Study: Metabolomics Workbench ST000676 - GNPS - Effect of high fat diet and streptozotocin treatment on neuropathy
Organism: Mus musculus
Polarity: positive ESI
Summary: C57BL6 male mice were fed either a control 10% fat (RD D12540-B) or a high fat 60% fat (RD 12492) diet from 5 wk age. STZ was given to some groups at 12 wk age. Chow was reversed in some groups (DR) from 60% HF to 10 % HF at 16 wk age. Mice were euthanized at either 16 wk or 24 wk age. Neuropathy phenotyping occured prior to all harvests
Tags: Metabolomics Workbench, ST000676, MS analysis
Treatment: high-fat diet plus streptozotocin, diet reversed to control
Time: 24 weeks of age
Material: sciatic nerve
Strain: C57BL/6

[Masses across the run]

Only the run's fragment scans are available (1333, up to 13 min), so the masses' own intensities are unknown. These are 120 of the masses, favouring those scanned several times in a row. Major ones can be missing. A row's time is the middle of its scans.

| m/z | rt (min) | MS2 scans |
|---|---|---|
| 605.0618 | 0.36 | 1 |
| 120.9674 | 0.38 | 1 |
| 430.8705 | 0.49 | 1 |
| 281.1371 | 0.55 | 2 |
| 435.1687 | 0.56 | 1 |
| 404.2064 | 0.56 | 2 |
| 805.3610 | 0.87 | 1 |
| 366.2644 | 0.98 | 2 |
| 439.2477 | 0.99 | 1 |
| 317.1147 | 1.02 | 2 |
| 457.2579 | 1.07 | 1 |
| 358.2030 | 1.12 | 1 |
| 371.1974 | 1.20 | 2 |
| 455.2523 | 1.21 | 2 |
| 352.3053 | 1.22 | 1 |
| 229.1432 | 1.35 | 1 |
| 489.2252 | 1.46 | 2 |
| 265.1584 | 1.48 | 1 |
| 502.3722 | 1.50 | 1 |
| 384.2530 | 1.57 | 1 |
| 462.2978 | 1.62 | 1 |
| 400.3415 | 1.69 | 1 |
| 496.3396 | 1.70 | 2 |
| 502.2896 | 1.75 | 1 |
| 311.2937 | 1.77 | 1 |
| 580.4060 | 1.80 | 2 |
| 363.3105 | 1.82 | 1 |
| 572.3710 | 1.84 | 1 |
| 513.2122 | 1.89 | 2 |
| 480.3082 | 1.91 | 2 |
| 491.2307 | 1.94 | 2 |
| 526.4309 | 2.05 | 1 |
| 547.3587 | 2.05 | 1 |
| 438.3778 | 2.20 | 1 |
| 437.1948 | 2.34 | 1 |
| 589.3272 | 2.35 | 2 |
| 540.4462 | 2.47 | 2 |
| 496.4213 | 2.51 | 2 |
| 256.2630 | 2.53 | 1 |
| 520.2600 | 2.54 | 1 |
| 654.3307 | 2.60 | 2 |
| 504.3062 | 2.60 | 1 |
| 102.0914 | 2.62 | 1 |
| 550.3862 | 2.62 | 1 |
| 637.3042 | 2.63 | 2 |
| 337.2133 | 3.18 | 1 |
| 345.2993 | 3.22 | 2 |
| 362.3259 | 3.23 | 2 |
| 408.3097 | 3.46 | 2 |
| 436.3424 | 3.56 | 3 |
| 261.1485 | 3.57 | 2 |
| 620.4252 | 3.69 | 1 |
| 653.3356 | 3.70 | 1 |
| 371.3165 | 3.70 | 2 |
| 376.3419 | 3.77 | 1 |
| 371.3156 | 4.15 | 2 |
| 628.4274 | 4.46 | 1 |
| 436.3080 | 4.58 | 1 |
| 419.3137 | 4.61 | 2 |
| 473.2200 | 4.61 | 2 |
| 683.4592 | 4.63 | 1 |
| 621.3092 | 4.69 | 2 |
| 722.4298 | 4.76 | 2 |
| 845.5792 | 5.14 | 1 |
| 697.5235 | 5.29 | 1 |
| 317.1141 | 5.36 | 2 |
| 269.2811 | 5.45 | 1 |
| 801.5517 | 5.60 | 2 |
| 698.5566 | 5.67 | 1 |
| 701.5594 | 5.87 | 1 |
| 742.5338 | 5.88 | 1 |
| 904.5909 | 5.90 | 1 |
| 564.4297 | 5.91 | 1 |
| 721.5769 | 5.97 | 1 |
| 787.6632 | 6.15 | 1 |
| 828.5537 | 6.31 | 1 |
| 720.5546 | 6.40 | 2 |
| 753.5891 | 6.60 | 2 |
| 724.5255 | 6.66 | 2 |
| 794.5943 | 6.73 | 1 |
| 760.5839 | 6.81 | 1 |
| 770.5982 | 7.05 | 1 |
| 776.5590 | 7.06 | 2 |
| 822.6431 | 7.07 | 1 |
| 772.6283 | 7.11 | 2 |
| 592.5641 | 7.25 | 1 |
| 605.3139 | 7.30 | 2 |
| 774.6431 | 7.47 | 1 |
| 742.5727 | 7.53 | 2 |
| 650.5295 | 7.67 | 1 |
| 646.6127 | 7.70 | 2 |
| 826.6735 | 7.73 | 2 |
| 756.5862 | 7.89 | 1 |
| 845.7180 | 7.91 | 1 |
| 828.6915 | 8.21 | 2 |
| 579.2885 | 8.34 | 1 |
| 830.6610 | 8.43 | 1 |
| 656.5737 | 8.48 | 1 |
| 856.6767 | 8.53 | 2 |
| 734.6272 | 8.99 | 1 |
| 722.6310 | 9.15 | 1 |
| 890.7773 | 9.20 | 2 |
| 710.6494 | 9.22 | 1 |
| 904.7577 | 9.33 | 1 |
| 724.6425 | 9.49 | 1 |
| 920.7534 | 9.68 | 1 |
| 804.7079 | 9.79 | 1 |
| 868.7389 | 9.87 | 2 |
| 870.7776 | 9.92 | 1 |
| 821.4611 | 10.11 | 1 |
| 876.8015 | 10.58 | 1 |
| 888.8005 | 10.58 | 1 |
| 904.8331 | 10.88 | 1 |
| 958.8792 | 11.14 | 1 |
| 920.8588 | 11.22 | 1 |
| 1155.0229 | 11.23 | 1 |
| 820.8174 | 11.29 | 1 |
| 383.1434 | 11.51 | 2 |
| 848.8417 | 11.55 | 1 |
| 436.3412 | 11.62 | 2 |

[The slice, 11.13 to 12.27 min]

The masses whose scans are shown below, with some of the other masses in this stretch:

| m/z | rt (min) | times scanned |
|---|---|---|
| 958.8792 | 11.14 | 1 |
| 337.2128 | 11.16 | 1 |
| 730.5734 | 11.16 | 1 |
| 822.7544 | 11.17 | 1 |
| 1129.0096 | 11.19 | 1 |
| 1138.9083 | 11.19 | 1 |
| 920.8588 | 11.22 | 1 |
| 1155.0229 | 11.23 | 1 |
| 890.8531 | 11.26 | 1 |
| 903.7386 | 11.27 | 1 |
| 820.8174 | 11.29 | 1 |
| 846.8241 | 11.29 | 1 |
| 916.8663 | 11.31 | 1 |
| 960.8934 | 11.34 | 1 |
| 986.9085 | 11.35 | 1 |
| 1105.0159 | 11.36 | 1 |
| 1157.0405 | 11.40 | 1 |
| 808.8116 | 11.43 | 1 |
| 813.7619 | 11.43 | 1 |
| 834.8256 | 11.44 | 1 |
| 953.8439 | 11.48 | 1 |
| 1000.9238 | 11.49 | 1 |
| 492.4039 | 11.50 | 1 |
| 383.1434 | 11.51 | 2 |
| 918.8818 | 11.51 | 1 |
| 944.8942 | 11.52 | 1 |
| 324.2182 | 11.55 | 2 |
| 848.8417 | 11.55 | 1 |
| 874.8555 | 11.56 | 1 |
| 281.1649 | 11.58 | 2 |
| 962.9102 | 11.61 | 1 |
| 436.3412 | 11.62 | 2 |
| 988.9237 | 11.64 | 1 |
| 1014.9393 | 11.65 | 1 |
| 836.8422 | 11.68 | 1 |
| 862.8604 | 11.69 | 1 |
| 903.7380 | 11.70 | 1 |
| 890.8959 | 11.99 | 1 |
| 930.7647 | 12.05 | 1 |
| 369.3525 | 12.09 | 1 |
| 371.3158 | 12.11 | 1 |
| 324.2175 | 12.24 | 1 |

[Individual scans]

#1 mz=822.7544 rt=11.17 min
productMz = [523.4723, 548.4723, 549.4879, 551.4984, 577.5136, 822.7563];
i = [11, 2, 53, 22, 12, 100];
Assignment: Best ion formula, uncertain: C51H100NO6+. This spectrum alone may not be enough to confirm it. Confidence 0.78.
Peaks:
  523.4723: C33H63O4+
  549.4879: C35H65O4+
  822.7563: precursor

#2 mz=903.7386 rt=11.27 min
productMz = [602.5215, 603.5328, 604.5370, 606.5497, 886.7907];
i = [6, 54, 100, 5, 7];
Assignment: Best ion formula, uncertain: C57H100NaO6+.

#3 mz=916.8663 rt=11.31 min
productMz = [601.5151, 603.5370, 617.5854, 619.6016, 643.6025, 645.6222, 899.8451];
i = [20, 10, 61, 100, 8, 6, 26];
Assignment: Best ion formula, uncertain: C59H114NO5+.
Peaks:
  603.5370: C39H71O4+
  617.5854: C41H77O3+
  619.6016: C41H79O3+
  643.6025: C43H79O3+
  899.8451: C59H111O5+ (NH3 lost)

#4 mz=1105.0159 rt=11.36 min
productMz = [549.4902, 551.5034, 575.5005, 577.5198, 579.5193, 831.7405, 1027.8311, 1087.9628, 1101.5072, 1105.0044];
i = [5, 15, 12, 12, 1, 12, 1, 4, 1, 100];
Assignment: Ion formula C69H134NO8+; adduct and structure open.

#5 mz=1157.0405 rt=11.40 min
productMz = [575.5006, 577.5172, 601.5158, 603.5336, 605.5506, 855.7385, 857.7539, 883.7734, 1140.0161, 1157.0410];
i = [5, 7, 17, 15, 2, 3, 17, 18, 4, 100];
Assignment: C73H138NO8+; most likely C73H134O8 as [M+NH4]+. No structure assigned.

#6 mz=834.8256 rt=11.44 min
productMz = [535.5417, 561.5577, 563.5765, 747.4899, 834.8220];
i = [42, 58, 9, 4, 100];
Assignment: Best ion formula, uncertain: C54H108NO4+. This ion alone may not settle the call. Confidence 0.51.
Peaks:
  561.5577: C38H73O2+
  563.5765: C38H75O2+
  834.8220: precursor

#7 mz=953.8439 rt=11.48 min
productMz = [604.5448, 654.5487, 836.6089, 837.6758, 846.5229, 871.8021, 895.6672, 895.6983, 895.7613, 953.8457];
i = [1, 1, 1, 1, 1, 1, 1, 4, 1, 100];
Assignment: Ion formula C60H114NaO6+; adduct and structure open. This ion alone may not settle the call.

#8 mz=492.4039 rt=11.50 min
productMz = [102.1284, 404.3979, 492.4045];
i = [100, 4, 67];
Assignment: Best ion formula, uncertain: C30H54NO4+. Confidence 0.74.
Peaks:
  102.1284: C6H16N+
  492.4045: precursor

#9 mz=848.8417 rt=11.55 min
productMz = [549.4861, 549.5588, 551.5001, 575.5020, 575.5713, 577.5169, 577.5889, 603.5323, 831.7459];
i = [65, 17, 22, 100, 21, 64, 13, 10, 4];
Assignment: Best ion formula, uncertain: C55H110NO4+. This ion alone may not settle the call.

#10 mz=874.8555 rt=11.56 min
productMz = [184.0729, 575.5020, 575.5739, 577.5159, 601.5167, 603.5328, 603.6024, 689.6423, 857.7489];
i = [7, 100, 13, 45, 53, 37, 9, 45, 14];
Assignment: Best ion formula, uncertain: C57H112NO4+. This ion alone may not settle the call.

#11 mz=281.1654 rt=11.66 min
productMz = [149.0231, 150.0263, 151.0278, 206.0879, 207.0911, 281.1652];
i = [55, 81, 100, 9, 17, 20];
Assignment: Best ion formula, uncertain: C16H23O4+. What was isolated is the M+2 isotope of that ion.

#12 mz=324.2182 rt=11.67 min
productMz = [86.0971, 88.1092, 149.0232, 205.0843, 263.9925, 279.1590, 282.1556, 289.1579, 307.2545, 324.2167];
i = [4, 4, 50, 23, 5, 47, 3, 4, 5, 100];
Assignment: Best ion formula, uncertain: C18H30NO4+. This scan alone may not settle the call. Confidence 0.76.
Peaks:
  86.0971: C5H12N+
  149.0232: C8H5O3+
  279.1590: C16H23O4+ (C2H7N lost)
  324.2167: precursor

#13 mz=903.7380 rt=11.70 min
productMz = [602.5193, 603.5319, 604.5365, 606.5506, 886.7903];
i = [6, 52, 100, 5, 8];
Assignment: Best ion formula, uncertain: C57H100NaO6+. This ion alone may not settle the call.

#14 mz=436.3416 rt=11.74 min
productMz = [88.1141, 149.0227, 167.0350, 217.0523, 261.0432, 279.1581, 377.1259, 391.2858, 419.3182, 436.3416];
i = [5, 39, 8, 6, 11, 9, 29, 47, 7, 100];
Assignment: C26H46NO4+; most likely C26H42O4 as [M+NH4]+. No structure assigned. Confidence 0.88. Likely class: Benzene and substituted derivatives. This scan alone may not settle the call.
Peaks:
  149.0227: C8H5O3+
  279.1581: C16H23O4+ (C10H23N lost)
  391.2858: C24H39O4+ (C2H7N lost)
  436.3416: precursor

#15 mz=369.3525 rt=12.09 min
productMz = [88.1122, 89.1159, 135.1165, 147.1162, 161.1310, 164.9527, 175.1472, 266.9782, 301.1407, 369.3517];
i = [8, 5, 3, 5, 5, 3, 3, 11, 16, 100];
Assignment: Ion formula C27H45+; adduct and structure open. This scan alone may not settle the call.

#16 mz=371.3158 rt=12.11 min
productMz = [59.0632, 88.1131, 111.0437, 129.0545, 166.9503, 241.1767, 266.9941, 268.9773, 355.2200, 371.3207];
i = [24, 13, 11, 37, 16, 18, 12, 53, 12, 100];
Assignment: No formula scored well. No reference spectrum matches.

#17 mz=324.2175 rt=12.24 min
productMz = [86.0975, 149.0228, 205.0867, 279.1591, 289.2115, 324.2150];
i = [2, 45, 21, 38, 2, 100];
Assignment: Best ion formula, uncertain: C18H30NO4+. This scan alone may not settle the call. Confidence 0.88.
Peaks:
  149.0228: C8H5O3+
  279.1591: C16H23O4+ (C2H7N lost)
  324.2150: precursor

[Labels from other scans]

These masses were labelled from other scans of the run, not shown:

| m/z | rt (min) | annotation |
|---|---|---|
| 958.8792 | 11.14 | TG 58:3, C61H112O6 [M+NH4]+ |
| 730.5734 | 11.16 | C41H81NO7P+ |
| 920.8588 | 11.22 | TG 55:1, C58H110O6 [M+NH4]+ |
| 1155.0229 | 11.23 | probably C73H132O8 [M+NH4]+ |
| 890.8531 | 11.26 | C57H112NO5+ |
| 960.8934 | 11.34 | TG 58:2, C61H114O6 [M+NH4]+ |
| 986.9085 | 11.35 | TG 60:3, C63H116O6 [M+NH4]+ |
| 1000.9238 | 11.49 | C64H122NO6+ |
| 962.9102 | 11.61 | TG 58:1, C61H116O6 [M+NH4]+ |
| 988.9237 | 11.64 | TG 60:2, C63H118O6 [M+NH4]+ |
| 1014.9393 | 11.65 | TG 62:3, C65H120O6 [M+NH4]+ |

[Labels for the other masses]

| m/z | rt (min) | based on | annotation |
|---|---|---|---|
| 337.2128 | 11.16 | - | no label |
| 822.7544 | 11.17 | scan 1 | tentatively C51H100NO6+ |
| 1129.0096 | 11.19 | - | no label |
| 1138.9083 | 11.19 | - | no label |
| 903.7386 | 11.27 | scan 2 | tentatively C57H100NaO6+ |
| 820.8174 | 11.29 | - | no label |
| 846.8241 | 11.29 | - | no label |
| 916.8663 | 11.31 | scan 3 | tentatively C59H114NO5+ |
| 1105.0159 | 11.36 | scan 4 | probably C69H134NO8+ |
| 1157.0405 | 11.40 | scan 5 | probably C73H134O8 [M+NH4]+ |
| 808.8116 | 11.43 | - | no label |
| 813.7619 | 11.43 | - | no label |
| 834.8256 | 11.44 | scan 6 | tentatively C54H108NO4+ |
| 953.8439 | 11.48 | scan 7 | probably C60H114NaO6+ |
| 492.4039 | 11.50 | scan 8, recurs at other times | tentatively C30H54NO4+ (perhaps background, or a peak's tail) |
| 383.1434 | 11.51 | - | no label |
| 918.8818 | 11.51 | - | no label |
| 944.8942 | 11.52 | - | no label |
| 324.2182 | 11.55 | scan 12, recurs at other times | tentatively C18H30NO4+ (perhaps background, or a peak's tail) |
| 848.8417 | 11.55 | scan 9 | tentatively C55H110NO4+ |
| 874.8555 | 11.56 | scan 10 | tentatively C57H112NO4+ |
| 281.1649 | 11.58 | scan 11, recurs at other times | perhaps an isotope peak of C16H23O4+ (perhaps background, or a peak's tail) |
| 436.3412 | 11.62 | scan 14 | probably C26H42O4 [M+NH4]+ |
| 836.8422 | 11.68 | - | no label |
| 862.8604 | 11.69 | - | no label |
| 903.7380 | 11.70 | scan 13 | tentatively C57H100NaO6+ |
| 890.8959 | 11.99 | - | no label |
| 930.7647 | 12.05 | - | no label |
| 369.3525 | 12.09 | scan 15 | probably C27H45+ |
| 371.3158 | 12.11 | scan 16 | no label |
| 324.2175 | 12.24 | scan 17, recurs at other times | tentatively C18H30NO4+ (perhaps background, or a peak's tail) |